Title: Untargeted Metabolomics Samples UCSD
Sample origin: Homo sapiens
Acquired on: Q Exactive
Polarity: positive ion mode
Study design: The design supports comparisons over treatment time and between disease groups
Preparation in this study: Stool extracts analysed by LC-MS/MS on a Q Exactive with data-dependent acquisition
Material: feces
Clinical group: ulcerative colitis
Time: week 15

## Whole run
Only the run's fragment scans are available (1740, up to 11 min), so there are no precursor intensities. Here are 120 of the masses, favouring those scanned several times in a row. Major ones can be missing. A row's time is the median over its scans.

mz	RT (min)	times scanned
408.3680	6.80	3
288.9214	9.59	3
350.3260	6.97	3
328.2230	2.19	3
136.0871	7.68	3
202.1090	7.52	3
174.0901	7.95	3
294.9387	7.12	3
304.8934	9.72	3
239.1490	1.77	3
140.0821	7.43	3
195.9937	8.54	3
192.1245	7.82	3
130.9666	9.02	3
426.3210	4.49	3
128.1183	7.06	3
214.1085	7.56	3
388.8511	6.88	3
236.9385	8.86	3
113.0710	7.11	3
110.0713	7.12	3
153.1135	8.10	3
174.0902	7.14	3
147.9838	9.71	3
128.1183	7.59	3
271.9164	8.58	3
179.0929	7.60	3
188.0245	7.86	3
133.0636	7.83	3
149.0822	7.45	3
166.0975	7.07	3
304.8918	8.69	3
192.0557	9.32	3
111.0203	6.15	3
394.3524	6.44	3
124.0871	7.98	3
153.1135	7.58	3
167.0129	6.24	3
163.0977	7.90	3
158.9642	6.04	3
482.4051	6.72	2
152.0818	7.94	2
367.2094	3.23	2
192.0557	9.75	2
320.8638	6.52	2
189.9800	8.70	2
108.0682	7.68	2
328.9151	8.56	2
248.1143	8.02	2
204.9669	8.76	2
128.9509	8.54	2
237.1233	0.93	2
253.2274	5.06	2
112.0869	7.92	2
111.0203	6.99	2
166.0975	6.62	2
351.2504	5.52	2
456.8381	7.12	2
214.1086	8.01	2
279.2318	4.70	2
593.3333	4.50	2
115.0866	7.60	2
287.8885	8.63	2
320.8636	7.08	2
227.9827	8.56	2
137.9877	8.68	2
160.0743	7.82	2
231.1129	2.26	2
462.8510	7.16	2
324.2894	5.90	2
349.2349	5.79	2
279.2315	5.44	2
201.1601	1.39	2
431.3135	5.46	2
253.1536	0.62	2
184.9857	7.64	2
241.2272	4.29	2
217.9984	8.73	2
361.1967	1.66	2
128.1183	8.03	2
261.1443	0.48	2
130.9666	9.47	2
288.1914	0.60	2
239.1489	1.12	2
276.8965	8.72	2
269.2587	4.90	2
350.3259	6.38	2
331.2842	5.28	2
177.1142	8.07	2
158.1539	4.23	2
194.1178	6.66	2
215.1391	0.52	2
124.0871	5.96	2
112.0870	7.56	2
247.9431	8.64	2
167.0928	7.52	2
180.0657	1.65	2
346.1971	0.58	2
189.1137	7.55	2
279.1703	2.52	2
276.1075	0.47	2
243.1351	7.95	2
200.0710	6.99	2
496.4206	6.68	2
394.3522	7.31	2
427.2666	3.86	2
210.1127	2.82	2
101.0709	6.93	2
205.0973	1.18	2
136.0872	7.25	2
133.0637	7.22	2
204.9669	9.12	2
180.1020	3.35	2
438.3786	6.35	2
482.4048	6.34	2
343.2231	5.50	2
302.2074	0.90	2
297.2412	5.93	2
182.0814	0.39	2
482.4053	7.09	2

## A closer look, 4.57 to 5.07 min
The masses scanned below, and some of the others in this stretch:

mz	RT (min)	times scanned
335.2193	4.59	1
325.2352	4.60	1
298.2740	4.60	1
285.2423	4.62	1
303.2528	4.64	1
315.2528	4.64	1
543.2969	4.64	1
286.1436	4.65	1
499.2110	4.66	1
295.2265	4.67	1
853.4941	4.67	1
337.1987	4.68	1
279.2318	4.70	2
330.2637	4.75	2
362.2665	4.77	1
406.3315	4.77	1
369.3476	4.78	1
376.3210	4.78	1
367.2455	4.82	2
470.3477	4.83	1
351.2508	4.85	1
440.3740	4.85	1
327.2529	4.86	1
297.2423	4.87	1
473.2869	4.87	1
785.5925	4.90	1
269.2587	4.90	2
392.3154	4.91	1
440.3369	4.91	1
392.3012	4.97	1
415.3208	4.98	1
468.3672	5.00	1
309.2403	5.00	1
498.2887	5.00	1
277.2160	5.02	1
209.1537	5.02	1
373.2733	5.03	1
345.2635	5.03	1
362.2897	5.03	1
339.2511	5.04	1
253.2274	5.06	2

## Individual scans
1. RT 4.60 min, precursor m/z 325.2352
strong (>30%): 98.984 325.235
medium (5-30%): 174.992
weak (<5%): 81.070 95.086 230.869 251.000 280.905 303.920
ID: Composition C17H34NaO4+; not identified further. This ion alone may not settle the call.

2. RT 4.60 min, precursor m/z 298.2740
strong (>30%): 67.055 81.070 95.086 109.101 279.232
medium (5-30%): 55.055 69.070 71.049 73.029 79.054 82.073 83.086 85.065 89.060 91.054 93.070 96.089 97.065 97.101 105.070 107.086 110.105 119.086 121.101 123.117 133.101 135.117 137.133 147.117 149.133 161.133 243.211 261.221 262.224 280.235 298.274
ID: Composition C18H36NO2+; not identified further. Estimated probability 1.00.
Peaks: 55.055 C4H7+; 67.055 C5H7+; 69.070 C5H9+; 71.049 C4H7O+; 73.029 C3H5O2+; 79.054 C6H7+; 81.070 C6H9+; 83.086 C6H11+; 85.065 C5H9O+; 91.054 C7H7+; 93.070 C7H9+; 95.086 C7H11+; 97.065 C6H9O+; 97.101 C7H13+; 105.070 C8H9+; 107.086 C8H11+; 109.101 C8H13+; 119.086 C9H11+; 121.101 C9H13+; 123.117 C9H15+; 133.101 C10H13+; 135.117 C10H15+; 137.133 C10H17+; 147.117 C11H15+; 149.133 C11H17+; 161.133 C12H17+; 298.274 C18H36NO2+ (precursor)

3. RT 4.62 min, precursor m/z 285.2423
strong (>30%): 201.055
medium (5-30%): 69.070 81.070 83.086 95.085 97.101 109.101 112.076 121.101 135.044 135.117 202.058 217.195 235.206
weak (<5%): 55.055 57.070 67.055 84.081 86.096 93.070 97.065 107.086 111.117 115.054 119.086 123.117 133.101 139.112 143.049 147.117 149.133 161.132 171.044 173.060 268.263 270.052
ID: Composition C17H33O3+; not identified further. Possibly formed in the source. Some main peaks are unassigned, so the spectrum may be mixed.

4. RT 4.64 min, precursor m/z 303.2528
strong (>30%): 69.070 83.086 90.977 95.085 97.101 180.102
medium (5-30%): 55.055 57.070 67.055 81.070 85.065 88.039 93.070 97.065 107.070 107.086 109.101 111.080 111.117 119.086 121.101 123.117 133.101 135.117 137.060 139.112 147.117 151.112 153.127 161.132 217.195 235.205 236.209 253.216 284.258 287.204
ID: C17H35O4+; most likely C17H34O4 as [M+H]+. No structure assigned. Estimated probability 0.95. Likely class: Fatty Acyls.
Peaks: 55.055 C4H7+; 57.070 C4H9+; 67.055 C5H7+; 69.070 C5H9+; 81.070 C6H9+; 83.086 C6H11+; 85.065 C5H9O+; 93.070 C7H9+; 95.085 C7H11+; 97.065 C6H9O+; 97.101 C7H13+; 107.070 C4H11O3+; 107.086 C8H11+; 109.101 C8H13+; 111.080 C7H11O+; 111.117 C8H15+; 119.086 C9H11+; 121.101 C9H13+; 123.117 C9H15+; 133.101 C10H13+; 135.117 C10H15+; 139.112 C9H15O+; 147.117 C11H15+; 151.112 C10H15O+; 153.127 C10H17O+; 161.132 C12H17+; 217.195 C16H25+; 235.205 C16H27O+; 253.216 C16H29O2+
Structure candidates for C17H34O4 [M+H]+, most likely first: 0.28 methyl 10,16-dihydroxyhexadecanoate, COC(=O)CCCCCCCCC(O)CCCCCCO; 0.14 methyl 9,16-dihydroxyhexadecanoate, COC(=O)CCCCCCCC(O)CCCCCCCO; 0.04 methyl 7,16-dihydroxyhexadecanoate, COC(=O)CCCCCC(O)CCCCCCCCCO; 0.03 methyl 8,16-dihydroxyhexadecanoate, COC(=O)CCCCCCC(O)CCCCCCCCO; 0.51 other

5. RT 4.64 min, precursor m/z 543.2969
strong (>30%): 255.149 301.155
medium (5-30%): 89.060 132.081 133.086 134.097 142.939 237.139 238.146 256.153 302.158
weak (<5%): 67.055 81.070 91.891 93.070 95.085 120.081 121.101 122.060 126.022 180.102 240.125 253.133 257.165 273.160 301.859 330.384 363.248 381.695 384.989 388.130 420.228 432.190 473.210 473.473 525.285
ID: Fragments with one fitting formula: 134.097 C9H12N+, 133.086 C6H13O3+, 132.081 C9H10N+, 89.060 C4H9O2+.

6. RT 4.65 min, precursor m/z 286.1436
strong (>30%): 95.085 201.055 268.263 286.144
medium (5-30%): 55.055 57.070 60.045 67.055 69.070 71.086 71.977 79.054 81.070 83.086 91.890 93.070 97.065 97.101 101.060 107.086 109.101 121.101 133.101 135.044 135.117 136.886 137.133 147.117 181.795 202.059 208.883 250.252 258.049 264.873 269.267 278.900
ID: Composition C17H20NO3+; not identified further. Estimated probability 1.00.
Peaks: 55.055 C4H7+; 57.070 C4H9+; 60.045 C2H6NO+; 67.055 C5H7+; 69.070 C5H9+; 71.086 C5H11+; 79.054 C6H7+; 81.070 C6H9+; 83.086 C6H11+; 93.070 C7H9+; 95.085 C7H11+; 97.065 C6H9O+; 97.101 C7H13+; 101.060 C5H9O2+; 107.086 C8H11+; 109.101 C8H13+; 121.101 C9H13+; 133.101 C10H13+; 135.044 C8H7O2+; 135.117 C10H15+; 147.117 C11H15+; 201.055 C12H9O3+ loss of C5H11N; 286.144 C17H20NO3+ (precursor)

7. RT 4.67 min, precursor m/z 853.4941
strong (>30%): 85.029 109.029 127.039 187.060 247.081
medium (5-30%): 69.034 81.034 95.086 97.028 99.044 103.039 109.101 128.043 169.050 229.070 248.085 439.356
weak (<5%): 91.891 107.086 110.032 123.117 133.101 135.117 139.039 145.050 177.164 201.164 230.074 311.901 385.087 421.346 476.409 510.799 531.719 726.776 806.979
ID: C45H73O15+; most likely C45H72O15 as [M+H]+. No structure assigned. Estimated probability 0.94.
Peaks: 69.034 C4H5O+; 81.034 C5H5O+; 85.029 C4H5O2+; 95.086 C7H11+; 97.028 C5H5O2+; 99.044 C5H7O2+; 103.039 C4H7O3+; 109.029 C6H5O2+; 109.101 C8H13+; 127.039 C6H7O3+; 135.117 C10H15+; 145.050 C6H9O4+; 169.050 C8H9O4+; 187.060 C8H11O5+; 229.070 C10H13O6+; 247.081 C10H15O7+; 439.356 C30H47O2+

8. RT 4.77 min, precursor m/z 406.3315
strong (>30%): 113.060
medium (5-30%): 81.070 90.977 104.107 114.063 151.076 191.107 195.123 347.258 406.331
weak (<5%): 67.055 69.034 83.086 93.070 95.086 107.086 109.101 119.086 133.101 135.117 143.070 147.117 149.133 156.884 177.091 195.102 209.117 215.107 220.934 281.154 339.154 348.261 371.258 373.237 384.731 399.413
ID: Composition C25H44NO3+; not identified further. Estimated probability 1.00.
Peaks: 81.070 C6H9+; 104.107 C5H14NO+; 107.086 C8H11+; 113.060 C6H9O2+; 151.076 C9H11O2+; 191.107 C12H15O2+; 347.258 C22H35O3+ loss of C3H9N; 406.331 C25H44NO3+ (precursor)

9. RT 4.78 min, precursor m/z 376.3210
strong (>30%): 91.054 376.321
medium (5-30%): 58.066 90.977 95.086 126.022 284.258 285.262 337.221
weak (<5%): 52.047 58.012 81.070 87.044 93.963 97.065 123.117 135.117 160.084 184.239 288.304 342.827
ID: C24H42NO2+; most likely C24H41NO2 as [M+H]+. No structure assigned. Estimated probability 0.82.
Peaks: 58.066 C3H8N+; 81.070 C6H9+; 87.044 C4H7O2+; 91.054 C7H7+; 95.086 C7H11+; 97.065 C6H9O+; 123.117 C9H15+; 135.117 C10H15+; 284.258 C17H34NO2+ loss of C7H8; 376.321 C24H42NO2+ (precursor)

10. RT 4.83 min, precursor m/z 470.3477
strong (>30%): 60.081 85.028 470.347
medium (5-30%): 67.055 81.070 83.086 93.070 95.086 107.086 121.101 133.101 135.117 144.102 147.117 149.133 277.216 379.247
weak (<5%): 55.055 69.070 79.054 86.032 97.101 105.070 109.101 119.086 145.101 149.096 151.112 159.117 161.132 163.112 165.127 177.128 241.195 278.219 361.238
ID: [M+H]+ of CAR 19:2;O2, C26H47NO6 (rule-based lipid annotation).
Peaks: 60.081 C3H10N+; 67.055 C5H7+; 69.070 C5H9+; 81.070 C6H9+; 83.086 C6H11+; 85.028 C4H5O2+; 93.070 C7H9+; 95.086 C7H11+; 107.086 C8H11+; 109.101 C8H13+; 121.101 C9H13+; 133.101 C10H13+; 135.117 C10H15+; 144.102 C7H14NO2+; 147.117 C11H15+; 149.133 C11H17+; 159.117 C12H15+; 165.127 C11H17O+; 277.216 C18H29O2+; 470.347 C26H48NO6+ (precursor)

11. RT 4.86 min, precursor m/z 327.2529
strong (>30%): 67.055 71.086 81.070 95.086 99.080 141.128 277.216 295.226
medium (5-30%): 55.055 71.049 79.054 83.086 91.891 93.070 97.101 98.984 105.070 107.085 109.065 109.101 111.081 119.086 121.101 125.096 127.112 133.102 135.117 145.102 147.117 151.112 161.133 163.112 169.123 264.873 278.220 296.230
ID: C19H35O4+; most likely C19H34O4 as [M+H]+. No structure assigned. Estimated probability 0.97.
Peaks: 55.055 C4H7+; 67.055 C5H7+; 71.049 C4H7O+; 71.086 C5H11+; 79.054 C6H7+; 81.070 C6H9+; 83.086 C6H11+; 93.070 C7H9+; 95.086 C7H11+; 97.101 C7H13+; 99.080 C6H11O+; 105.070 C8H9+; 107.085 C8H11+; 109.065 C7H9O+; 109.101 C8H13+; 111.081 C7H11O+; 119.086 C9H11+; 121.101 C9H13+; 125.096 C8H13O+; 127.112 C8H15O+; 133.102 C10H13+; 135.117 C10H15+; 141.128 C9H17O+; 145.102 C11H13+; 147.117 C11H15+; 151.112 C10H15O+; 161.133 C12H17+; 163.112 C11H15O+; 169.123 C10H17O2+; 277.216 C18H29O2+; 295.226 C18H31O3+ loss of CH4O
Structure candidates for C19H34O4 [M+H]+, most likely first: 0.12 CCCCCC(=O)CCCC(=O)CCCCCCCC(=O)OC (in silico); 0.88 other

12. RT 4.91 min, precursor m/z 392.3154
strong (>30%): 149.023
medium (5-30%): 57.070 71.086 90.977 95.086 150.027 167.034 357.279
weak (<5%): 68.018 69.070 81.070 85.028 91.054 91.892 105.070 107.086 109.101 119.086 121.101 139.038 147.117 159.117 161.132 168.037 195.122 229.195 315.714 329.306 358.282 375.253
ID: Composition C24H42NO3+; not identified further. Estimated probability 0.94.
Peaks: 57.070 C4H9+; 71.086 C5H11+; 95.086 C7H11+; 149.023 C8H5O3+; 357.279 C24H37O2+ loss of H2O + NH3

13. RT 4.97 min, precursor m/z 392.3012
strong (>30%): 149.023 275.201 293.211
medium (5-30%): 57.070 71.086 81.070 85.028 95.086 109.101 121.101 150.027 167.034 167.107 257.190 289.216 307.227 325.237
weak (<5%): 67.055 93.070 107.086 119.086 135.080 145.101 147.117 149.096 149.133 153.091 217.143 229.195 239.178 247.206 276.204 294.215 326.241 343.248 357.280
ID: C20H42NO6+; most likely C20H38O6 as [M+NH4]+. No structure assigned. Estimated probability 0.70.
Peaks: 57.070 C4H9+; 67.055 C5H7+; 71.086 C5H11+; 81.070 C6H9+; 85.028 C4H5O2+; 93.070 C7H9+; 95.086 C7H11+; 109.101 C8H13+; 121.101 C9H13+; 147.117 C11H15+; 149.096 C10H13O+; 153.091 C9H13O2+; 167.107 C10H15O2+; 229.195 C17H25+; 247.206 C17H27O+; 275.201 C18H27O2+; 289.216 C19H29O2+; 293.211 C18H29O3+; 307.227 C19H31O3+; 325.237 C19H33O4+
Structure candidates for C20H38O6 [M+NH4]+, most likely first: 0.10 COC(CCCCCCCC(=O)O)C(CCCCCCCC(=O)O)OC (in silico); 0.03 Dimethyl (+/-)-phloionate, COC(=O)CCCCCCCC(O)C(O)CCCCCCCC(=O)OC; 0.87 other

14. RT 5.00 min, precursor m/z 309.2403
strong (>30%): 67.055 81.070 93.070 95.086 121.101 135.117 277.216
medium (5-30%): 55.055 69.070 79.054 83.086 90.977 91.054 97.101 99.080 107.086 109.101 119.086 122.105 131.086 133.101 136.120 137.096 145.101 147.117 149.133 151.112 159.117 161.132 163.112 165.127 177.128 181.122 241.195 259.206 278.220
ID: Fragments with one fitting formula: 161.132 C12H17+, 109.101 C8H13+, 107.086 C8H11+, 99.080 C6H11O+, 97.101 C7H13+, 95.086 C7H11+, 93.070 C7H9+, 91.054 C7H7+, 83.086 C6H11+, 81.070 C6H9+, 79.054 C6H7+, 69.070 C5H9+, 67.055 C5H7+, 55.055 C4H7+.

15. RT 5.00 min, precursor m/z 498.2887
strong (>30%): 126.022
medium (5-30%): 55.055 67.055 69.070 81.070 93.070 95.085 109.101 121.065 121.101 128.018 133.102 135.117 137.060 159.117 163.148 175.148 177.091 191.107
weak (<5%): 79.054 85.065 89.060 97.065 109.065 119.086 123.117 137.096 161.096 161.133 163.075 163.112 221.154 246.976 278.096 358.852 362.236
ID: C26H44NO6S+; most likely C26H43NO6S as [M+H]+. No structure assigned. Estimated probability 0.82.
Peaks: 55.055 C4H7+; 67.055 C5H7+; 69.070 C5H9+; 79.054 C6H7+; 81.070 C6H9+; 93.070 C7H9+; 95.085 C7H11+; 97.065 C6H9O+; 109.065 C7H9O+; 109.101 C8H13+; 119.086 C9H11+; 121.065 C8H9O+; 121.101 C9H13+; 123.117 C9H15+; 126.022 C2H8NO3S+; 133.102 C10H13+; 135.117 C10H15+; 137.060 C8H9O2+; 159.117 C12H15+; 161.096 C11H13O+; 161.133 C12H17+; 163.075 C10H11O2+; 163.112 C11H15O+; 163.148 C12H19+; 175.148 C13H19+; 177.091 C11H13O2+; 191.107 C12H15O2+; 221.154 C14H21O2+; 362.236 C18H36NO4S+

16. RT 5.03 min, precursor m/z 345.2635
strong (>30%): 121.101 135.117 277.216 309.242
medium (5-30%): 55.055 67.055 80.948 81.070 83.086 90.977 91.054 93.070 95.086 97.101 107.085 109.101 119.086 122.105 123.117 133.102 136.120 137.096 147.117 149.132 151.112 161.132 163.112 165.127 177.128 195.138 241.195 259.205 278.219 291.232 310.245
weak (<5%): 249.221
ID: A weak lead: FA 18:1;O3 methyl ester, C19H36O5, [M+H]+. Estimated probability 0.51.
Peaks: 55.055 C4H7+; 67.055 C5H7+; 81.070 C6H9+; 83.086 C6H11+; 91.054 C7H7+; 93.070 C7H9+; 95.086 C7H11+; 97.101 C7H13+; 107.085 C8H11+; 109.101 C8H13+; 119.086 C9H11+; 121.101 C9H13+; 123.117 C9H15+; 133.102 C10H13+; 135.117 C10H15+; 137.096 C9H13O+; 147.117 C11H15+; 149.132 C11H17+; 151.112 C10H15O+; 161.132 C12H17+; 163.112 C11H15O+; 165.127 C11H17O+; 177.128 C12H17O+; 241.195 C18H25+; 249.221 C17H29O+; 259.205 C18H27O+; 277.216 C18H29O2+; 291.232 C19H31O2+ loss of 3 H2O; 309.242 C19H33O3+ loss of 2 H2O

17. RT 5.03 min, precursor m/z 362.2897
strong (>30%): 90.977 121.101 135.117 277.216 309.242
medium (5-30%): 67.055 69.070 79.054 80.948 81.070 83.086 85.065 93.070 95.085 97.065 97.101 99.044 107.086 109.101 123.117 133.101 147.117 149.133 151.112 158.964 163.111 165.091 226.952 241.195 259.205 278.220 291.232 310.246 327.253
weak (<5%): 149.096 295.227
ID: Elutes with scan 16, and the two masses fit one molecule, C19H36O5, as [M+H]+ there and [M+NH4]+ here. A weak lead: FA 18:1;O3 methyl ester, C19H36O5, [M+NH4]+. Estimated probability 0.66.
Peaks: 67.055 C5H7+; 69.070 C5H9+; 79.054 C6H7+; 81.070 C6H9+; 83.086 C6H11+; 85.065 C5H9O+; 93.070 C7H9+; 95.085 C7H11+; 97.065 C6H9O+; 97.101 C7H13+; 99.044 C5H7O2+; 107.086 C8H11+; 109.101 C8H13+; 121.101 C9H13+; 123.117 C9H15+; 133.101 C10H13+; 135.117 C10H15+; 147.117 C11H15+; 149.096 C10H13O+; 149.133 C11H17+; 151.112 C10H15O+; 163.111 C11H15O+; 165.091 C10H13O2+; 259.205 C18H27O+; 277.216 C18H29O2+; 291.232 C19H31O2+; 295.227 C18H31O3+; 309.242 C19H33O3+ loss of 2 H2O + NH3; 327.253 C19H35O4+ loss of H2O + NH3

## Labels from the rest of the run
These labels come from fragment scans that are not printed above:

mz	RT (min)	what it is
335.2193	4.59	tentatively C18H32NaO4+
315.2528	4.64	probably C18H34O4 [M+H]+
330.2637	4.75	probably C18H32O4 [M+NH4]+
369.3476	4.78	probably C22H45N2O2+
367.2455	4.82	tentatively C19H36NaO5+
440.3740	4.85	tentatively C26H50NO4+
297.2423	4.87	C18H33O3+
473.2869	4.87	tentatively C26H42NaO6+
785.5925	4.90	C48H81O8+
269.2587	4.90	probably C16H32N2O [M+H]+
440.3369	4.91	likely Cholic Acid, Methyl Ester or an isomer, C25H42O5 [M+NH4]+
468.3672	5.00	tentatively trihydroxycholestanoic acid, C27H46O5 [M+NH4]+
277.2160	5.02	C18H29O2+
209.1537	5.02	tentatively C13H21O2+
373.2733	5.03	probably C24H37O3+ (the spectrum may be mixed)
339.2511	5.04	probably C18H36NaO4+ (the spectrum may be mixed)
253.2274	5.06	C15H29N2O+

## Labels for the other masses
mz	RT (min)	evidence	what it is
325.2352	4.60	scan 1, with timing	probably [M+Na]+ of the molecule that gives 303.2528 (C17H34O4)
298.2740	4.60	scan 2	C18H36NO2+
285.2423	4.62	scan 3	probably C17H33O3+ (the spectrum may be mixed)
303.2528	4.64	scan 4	probably C17H34O4 [M+H]+
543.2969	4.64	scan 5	unlabelled
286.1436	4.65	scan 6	C17H20NO3+
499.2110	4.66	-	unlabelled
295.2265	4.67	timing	probably [M+H-H2O]+ of the molecule that gives 330.2637 (C18H32O4)
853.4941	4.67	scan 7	probably C45H72O15 [M+H]+
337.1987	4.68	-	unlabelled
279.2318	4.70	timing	probably [M+H-2H2O]+ of the molecule that gives 315.2528 (C18H34O4)
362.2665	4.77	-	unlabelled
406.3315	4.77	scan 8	C25H44NO3+
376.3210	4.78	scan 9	probably C24H41NO2 [M+H]+
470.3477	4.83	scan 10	CAR 19:2;O2, C26H47NO6 [M+H]+
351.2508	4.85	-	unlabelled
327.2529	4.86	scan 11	probably C19H34O4 [M+H]+
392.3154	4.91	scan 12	C24H42NO3+
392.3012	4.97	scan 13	probably C20H38O6 [M+NH4]+
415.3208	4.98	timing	probably [M+H-2H2O]+ of the molecule that gives 468.3672 (tentatively trihydroxycholestanoic acid)
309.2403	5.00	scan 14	unlabelled
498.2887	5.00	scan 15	probably C26H43NO6S [M+H]+
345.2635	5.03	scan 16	tentatively FA 18:1;O3 methyl ester, C19H36O5 [M+H]+
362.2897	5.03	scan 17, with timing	probably [M+NH4]+ of the molecule that gives 345.2635 (tentatively FA 18:1;O3 methyl ester)

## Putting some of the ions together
- At 4.64 min, 2 masses probably come from one molecule, C17H34O4: 303.2528 [M+H]+ and 325.2352 [M+Na]+.
- At 4.64 min, 2 masses probably come from one molecule, C18H34O4: 315.2528 [M+H]+ and 279.2318 [M+H-2H2O]+.
- At 4.75 min, 2 masses probably come from one molecule, C18H32O4: 330.2637 [M+NH4]+ and 295.2265 [M+H-H2O]+.
- At 5.00 min, 2 masses probably come from one molecule, tentatively trihydroxycholestanoic acid (C27H46O5): 468.3672 [M+NH4]+ and 415.3208 [M+H-2H2O]+.
- At 5.03 min, 2 masses probably come from one molecule, tentatively FA 18:1;O3 methyl ester (C19H36O5): 345.2635 [M+H]+ and 362.2897 [M+NH4]+.